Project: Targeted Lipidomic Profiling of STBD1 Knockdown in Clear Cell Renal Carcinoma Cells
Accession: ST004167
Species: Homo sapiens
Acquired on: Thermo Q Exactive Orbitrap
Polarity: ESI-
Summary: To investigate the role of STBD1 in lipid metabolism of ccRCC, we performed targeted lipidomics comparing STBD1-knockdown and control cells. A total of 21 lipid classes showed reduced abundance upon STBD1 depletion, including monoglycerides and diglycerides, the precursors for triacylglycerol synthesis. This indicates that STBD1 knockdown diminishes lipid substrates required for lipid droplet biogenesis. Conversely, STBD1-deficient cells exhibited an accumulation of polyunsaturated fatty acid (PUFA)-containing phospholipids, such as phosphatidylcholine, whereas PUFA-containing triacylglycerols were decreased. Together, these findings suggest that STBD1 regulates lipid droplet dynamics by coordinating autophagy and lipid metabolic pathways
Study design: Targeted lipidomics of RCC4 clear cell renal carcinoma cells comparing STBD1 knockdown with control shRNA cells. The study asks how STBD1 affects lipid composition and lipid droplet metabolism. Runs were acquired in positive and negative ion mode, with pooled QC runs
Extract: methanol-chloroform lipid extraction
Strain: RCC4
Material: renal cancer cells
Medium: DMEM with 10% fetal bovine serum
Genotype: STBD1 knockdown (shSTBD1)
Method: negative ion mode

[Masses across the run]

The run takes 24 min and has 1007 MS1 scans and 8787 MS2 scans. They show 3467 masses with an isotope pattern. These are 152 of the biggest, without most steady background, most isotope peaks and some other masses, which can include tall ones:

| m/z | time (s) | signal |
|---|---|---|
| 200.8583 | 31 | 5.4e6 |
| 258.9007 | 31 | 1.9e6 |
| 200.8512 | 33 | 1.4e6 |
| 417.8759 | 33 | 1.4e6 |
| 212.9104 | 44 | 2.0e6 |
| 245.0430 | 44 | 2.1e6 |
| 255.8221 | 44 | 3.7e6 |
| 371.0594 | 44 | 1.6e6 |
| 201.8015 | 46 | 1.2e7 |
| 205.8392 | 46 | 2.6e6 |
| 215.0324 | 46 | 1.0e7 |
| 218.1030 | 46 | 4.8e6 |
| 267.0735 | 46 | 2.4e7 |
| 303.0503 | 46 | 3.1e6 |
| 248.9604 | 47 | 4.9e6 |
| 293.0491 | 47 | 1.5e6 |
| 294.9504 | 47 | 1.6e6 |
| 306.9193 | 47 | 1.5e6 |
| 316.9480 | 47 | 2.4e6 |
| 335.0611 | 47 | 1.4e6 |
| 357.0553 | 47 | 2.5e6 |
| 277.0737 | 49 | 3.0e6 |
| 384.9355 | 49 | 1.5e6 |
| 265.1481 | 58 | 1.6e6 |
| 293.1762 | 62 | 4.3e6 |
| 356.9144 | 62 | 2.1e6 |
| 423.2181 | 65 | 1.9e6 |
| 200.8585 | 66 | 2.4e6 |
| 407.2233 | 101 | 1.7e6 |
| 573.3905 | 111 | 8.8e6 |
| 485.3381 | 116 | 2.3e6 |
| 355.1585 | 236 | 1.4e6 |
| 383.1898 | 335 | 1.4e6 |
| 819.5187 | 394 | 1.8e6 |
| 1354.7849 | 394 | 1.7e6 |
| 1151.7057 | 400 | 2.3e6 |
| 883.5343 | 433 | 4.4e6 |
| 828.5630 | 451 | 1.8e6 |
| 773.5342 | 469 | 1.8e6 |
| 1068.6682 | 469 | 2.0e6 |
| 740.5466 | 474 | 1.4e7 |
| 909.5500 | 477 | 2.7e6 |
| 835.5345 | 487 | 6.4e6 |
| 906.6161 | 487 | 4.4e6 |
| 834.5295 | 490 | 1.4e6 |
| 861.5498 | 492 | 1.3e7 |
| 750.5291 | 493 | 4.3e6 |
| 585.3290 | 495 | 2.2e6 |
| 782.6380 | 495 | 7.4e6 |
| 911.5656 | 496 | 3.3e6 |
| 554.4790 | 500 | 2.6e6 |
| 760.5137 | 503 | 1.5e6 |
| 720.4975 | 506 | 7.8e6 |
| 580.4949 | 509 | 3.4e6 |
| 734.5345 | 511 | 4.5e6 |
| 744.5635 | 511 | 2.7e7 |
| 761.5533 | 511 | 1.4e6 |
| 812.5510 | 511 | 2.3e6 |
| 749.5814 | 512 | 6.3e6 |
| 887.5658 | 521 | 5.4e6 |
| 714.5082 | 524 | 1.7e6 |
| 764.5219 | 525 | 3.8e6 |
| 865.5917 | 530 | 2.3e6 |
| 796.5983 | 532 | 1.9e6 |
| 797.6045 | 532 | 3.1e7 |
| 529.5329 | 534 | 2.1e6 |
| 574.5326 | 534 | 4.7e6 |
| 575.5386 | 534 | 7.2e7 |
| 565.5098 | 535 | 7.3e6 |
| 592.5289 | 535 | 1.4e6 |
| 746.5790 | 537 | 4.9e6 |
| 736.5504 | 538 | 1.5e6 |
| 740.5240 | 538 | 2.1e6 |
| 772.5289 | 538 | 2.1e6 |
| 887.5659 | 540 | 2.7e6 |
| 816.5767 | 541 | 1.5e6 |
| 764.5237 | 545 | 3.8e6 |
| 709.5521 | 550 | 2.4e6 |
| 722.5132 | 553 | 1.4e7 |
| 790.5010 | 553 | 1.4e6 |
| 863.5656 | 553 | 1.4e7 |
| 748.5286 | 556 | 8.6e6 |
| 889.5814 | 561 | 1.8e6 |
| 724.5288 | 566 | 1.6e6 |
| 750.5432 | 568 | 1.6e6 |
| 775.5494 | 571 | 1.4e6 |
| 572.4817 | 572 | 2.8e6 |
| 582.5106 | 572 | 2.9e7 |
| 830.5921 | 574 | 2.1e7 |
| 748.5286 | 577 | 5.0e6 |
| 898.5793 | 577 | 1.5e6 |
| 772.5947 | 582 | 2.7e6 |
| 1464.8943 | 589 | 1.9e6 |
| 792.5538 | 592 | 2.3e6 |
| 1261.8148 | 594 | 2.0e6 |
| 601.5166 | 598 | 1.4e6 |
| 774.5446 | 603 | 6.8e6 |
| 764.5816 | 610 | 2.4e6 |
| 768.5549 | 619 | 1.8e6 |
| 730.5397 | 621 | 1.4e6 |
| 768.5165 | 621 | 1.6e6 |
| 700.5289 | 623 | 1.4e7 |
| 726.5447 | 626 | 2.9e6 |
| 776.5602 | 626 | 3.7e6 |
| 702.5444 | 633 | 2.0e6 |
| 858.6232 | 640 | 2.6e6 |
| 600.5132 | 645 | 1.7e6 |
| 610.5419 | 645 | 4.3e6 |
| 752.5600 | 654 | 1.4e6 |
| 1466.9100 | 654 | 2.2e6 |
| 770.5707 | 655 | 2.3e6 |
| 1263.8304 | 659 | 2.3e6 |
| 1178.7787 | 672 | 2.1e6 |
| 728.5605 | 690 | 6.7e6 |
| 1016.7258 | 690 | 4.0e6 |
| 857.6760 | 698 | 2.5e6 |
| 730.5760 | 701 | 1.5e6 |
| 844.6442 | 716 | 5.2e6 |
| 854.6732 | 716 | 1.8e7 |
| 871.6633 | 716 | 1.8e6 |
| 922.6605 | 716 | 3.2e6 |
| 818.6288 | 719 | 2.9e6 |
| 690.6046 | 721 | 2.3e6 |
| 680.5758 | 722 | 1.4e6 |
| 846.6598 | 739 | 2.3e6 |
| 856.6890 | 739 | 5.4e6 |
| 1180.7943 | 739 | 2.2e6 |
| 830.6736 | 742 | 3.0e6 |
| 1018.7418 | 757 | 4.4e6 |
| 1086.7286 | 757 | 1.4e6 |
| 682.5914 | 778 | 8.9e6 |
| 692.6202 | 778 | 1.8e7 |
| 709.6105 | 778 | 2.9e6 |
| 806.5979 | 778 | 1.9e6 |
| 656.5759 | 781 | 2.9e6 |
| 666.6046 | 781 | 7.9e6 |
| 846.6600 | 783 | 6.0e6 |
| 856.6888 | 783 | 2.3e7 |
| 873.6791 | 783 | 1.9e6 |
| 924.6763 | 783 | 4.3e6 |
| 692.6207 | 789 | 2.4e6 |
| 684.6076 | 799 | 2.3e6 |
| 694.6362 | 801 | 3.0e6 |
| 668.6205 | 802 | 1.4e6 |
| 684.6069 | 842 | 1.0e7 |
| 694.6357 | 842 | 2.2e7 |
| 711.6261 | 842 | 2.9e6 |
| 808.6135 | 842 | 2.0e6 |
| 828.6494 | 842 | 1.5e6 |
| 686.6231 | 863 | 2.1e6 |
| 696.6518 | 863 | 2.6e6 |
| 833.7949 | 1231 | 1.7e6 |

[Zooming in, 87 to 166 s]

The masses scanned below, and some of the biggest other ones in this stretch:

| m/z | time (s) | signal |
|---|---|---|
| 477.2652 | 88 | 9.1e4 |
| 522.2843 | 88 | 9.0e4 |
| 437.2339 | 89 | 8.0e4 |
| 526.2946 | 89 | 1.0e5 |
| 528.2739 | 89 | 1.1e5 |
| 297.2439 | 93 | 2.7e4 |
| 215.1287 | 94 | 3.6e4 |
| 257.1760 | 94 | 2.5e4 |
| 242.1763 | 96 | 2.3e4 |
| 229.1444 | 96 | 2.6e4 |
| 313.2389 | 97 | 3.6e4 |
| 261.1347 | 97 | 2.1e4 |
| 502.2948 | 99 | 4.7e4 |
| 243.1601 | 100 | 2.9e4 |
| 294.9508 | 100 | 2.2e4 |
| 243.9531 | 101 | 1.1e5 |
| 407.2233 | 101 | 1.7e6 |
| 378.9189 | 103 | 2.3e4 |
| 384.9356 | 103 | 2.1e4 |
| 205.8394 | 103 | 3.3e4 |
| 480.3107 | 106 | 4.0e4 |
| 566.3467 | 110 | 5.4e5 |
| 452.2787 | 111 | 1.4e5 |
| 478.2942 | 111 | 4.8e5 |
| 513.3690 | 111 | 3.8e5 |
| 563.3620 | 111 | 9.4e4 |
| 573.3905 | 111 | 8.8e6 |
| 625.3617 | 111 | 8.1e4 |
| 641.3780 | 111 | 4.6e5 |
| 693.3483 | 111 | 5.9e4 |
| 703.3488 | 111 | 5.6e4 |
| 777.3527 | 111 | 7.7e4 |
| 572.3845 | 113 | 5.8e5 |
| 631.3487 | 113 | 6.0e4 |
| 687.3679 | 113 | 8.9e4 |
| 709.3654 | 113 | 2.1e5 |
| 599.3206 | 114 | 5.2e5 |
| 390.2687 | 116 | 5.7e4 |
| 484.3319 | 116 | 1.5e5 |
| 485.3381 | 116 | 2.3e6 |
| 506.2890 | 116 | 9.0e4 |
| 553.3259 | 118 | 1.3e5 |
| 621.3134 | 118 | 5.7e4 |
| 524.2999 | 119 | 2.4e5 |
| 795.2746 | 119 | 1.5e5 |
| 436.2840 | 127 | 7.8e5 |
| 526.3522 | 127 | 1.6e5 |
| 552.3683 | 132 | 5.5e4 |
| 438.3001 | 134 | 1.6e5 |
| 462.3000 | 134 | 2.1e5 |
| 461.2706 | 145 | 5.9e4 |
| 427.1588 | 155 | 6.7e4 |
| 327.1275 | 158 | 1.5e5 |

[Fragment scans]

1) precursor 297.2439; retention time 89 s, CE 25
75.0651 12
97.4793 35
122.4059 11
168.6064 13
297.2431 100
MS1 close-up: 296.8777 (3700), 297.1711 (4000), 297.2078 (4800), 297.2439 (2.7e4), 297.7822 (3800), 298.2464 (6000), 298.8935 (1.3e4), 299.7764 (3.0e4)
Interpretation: Ion formula C18H33O3-; adduct and structure open. A better scan would help confirm this.

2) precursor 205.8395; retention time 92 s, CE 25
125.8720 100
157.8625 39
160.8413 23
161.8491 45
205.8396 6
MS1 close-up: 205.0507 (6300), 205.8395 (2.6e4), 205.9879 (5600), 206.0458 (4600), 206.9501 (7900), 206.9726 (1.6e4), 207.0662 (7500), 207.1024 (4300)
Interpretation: Likely inorganic or metal-containing ion.

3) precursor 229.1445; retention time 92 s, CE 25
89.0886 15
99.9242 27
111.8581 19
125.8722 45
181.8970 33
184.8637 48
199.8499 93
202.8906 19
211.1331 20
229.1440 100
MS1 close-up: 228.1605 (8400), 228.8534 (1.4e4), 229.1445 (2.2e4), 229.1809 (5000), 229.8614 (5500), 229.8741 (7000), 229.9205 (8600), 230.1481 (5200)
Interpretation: Tentative composition C12H21O4-. A better scan would help confirm this. Some main peaks are unassigned, so the spectrum may be mixed. The spectrum may be mixed.

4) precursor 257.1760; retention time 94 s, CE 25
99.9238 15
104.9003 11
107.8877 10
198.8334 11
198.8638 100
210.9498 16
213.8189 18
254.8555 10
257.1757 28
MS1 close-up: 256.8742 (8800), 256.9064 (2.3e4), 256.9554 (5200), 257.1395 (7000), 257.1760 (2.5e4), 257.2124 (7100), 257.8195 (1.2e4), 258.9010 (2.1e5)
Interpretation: Likely inorganic or metal-containing ion. A better scan would help confirm this. The spectrum may be mixed.

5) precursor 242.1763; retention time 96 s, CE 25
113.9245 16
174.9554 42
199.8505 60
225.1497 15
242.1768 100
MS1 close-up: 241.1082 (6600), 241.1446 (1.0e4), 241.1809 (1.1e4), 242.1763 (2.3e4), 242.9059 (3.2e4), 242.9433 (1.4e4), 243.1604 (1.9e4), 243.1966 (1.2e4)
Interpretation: Likely inorganic or metal-containing ion.

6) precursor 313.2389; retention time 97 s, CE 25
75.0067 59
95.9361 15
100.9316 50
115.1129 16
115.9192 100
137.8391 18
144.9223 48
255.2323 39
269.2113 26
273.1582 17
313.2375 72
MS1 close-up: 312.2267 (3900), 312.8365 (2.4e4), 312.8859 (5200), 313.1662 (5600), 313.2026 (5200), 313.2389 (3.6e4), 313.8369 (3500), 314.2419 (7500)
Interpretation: Tentative composition C18H33O4-. A better scan would help confirm this. Some main peaks are unassigned, so the spectrum may be mixed. The spectrum may be mixed.

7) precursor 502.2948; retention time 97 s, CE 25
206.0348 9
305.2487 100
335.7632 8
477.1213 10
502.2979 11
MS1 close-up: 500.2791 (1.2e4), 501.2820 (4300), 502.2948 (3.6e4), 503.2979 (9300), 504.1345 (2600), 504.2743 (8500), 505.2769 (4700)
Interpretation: A weak lead: LPE 20:3, C25H46NO7P, [M-H]-. A better scan would help confirm this.
Assigned peaks: 502.2979 = precursor; 305.2487 = C20H33O2-

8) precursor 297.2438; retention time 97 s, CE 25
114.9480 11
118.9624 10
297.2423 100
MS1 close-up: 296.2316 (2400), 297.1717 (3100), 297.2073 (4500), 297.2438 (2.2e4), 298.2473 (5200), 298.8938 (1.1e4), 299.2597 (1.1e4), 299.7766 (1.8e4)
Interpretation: Tentative composition C18H33O3-. A better scan would help confirm this.

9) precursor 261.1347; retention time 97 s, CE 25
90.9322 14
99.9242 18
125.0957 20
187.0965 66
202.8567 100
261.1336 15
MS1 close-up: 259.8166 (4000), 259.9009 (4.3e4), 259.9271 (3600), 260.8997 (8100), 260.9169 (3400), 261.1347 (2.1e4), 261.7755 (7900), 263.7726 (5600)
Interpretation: Tentative composition C12H21O6-. Another ion of the same compound would help confirm this. Some main peaks are unassigned, so the spectrum may be mixed.

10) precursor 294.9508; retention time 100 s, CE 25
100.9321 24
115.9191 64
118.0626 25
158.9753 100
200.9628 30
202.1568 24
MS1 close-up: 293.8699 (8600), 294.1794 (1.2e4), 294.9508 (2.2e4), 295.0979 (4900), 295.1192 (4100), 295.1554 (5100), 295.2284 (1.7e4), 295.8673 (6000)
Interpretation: Likely inorganic or metal-containing ion. The spectrum may be mixed.

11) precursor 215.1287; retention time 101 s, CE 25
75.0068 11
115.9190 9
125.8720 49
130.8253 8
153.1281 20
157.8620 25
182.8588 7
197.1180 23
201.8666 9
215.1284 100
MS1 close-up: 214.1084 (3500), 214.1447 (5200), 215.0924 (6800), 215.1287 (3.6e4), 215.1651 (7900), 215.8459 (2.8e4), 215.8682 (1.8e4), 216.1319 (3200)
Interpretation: Ion C11H19O4-, likely [M-H]- of C11H20O4; structure open.

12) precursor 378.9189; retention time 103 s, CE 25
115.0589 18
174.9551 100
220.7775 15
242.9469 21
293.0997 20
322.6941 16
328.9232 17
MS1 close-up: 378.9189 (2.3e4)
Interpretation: Likely inorganic or metal-containing ion.

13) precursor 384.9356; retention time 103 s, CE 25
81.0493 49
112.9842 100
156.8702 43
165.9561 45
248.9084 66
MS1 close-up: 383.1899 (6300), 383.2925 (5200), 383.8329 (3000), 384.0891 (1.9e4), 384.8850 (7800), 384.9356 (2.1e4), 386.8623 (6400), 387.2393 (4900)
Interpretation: Likely inorganic or metal-containing ion.

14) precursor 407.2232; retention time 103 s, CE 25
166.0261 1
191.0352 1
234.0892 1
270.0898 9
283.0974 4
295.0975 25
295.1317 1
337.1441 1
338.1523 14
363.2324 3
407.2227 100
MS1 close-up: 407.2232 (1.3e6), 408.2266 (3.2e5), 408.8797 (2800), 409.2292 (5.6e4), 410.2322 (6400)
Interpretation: Ion C26H31O4-, likely [M-H]- of C26H32O4; structure open.
Assigned peaks: 407.2227 = precursor; 363.2324 = C25H31O2- loss of CO2; 338.1523 = C21H22O4-•; 337.1441 = C21H21O4- loss of C5H10; 295.0975 = C18H15O4-; 283.0974 = C17H15O4-; 270.0898 = C16H14O4-•; 191.0352 = C10H7O4-
Ranked candidates for C26H32O4 [M-H]-: CC(C)=CCC1=C(O)C(C)(CC=C(C)C)C(=O)C(C(=O)CCc2ccccc2)=C1O (in silico) (0.14); CC(C)=CCC1(CC=C(C)C)C(=O)C=C(O)C(=C(O)CCCc2ccccc2)C1=O (in silico) (0.03); other (0.83)

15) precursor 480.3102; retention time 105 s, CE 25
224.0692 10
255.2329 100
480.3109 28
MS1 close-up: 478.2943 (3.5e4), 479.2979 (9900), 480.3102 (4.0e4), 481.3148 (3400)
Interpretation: Ion C23H47NO7P-, likely [M-H]- of C23H48NO7P; structure open. Likely class: Glycerophospholipids.
Assigned peaks: 480.3109 = precursor; 255.2329 = C16H31O2-; 224.0692 = C7H15NO5P-
Ranked candidates for C23H48NO7P [M-H]-: CCCCCCCCCCCCCCCC(=O)OCC(O)COP(=O)(O)OCCN(C)C (0.38); CCCCCCCCCCCCCCCC(=O)OC(COCC)COP(=O)(O)OCCN (0.09); other (0.53)

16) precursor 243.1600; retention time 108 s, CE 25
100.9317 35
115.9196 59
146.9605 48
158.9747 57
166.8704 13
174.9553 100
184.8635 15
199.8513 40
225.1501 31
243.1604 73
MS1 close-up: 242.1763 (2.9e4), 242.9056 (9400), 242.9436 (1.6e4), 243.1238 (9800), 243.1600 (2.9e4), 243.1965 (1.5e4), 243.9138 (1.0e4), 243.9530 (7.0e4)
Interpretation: Tentative composition C13H23O4-. Some main peaks are unassigned, so the spectrum may be mixed. The spectrum may be mixed.

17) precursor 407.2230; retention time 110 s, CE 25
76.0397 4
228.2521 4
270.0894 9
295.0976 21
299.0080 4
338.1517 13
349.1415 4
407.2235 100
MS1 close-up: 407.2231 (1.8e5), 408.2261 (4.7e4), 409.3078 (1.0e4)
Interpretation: Tentative composition C26H31O4-.
Assigned peaks: 407.2235 = precursor; 338.1517 = C21H22O4-•; 295.0976 = C18H15O4-; 270.0894 = C16H14O4-•
Ranked candidates for C26H32O4 [M-H]-: COc1cc(O)cc2c1C(=O)C(CC=C(C)C)=C(CC=C(C)CCC=C(C)C)C2=O (0.16); C=CCc1c(OC(C)(C)C)cc(C=CC(=O)c2ccc(O)cc2)cc1OC(C)(C)C (0.03); other (0.81)

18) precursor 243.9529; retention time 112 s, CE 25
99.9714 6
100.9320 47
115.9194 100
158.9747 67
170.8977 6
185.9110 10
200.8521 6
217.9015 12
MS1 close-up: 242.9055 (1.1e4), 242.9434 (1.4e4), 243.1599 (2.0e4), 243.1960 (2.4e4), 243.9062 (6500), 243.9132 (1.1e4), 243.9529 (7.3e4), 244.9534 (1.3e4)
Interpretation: Likely inorganic or metal-containing ion.

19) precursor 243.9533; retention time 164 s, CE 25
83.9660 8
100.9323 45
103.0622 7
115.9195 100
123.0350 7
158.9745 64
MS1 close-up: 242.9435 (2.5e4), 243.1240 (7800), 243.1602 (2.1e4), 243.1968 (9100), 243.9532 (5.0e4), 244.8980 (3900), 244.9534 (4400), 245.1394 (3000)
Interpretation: Likely inorganic or metal-containing ion.

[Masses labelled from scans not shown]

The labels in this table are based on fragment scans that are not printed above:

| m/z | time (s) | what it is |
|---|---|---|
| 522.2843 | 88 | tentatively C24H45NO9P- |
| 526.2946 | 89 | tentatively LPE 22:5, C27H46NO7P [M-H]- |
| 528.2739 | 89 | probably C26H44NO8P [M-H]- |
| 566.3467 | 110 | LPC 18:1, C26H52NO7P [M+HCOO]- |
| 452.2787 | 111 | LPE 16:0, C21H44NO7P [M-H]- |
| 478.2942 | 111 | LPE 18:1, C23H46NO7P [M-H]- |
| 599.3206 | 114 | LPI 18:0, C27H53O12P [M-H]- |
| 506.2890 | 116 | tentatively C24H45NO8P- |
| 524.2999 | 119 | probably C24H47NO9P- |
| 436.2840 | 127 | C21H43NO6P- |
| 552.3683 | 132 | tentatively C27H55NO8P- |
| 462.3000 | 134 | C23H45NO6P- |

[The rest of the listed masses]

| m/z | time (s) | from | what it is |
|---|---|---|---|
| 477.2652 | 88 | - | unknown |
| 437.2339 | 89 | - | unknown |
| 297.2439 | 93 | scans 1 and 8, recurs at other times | probably C18H33O3- (perhaps background, or a peak's tail) |
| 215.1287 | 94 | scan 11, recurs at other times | probably C11H20O4 [M-H]- (perhaps background, or a peak's tail) |
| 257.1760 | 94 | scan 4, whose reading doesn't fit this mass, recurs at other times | unknown (perhaps background, or a peak's tail) |
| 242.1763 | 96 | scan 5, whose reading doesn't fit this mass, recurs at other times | unknown (perhaps background, or a peak's tail) |
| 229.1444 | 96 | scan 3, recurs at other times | tentatively C12H21O4- (the spectrum may be mixed) (perhaps background, or a peak's tail) |
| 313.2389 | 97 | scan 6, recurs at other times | tentatively C18H33O4- (the spectrum may be mixed) (perhaps background, or a peak's tail) |
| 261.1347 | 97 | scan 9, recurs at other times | tentatively C12H21O6- (the spectrum may be mixed) (perhaps background, or a peak's tail) |
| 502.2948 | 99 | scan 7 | tentatively LPE 20:3, C25H46NO7P [M-H]- |
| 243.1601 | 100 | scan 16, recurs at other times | tentatively C13H23O4- (the spectrum may be mixed) (perhaps background, or a peak's tail) |
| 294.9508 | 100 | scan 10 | probably an inorganic or metal-containing ion |
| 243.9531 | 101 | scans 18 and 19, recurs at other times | probably an inorganic or metal-containing ion (perhaps background, or a peak's tail) |
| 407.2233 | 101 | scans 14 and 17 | probably C26H32O4 [M-H]- |
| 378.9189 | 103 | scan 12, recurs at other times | probably an inorganic or metal-containing ion (perhaps background, or a peak's tail) |
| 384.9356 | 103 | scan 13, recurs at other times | probably an inorganic or metal-containing ion (perhaps background, or a peak's tail) |
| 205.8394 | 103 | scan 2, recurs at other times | probably an inorganic or metal-containing ion (perhaps background, or a peak's tail) |
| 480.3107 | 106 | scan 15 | probably C23H48NO7P [M-H]- |
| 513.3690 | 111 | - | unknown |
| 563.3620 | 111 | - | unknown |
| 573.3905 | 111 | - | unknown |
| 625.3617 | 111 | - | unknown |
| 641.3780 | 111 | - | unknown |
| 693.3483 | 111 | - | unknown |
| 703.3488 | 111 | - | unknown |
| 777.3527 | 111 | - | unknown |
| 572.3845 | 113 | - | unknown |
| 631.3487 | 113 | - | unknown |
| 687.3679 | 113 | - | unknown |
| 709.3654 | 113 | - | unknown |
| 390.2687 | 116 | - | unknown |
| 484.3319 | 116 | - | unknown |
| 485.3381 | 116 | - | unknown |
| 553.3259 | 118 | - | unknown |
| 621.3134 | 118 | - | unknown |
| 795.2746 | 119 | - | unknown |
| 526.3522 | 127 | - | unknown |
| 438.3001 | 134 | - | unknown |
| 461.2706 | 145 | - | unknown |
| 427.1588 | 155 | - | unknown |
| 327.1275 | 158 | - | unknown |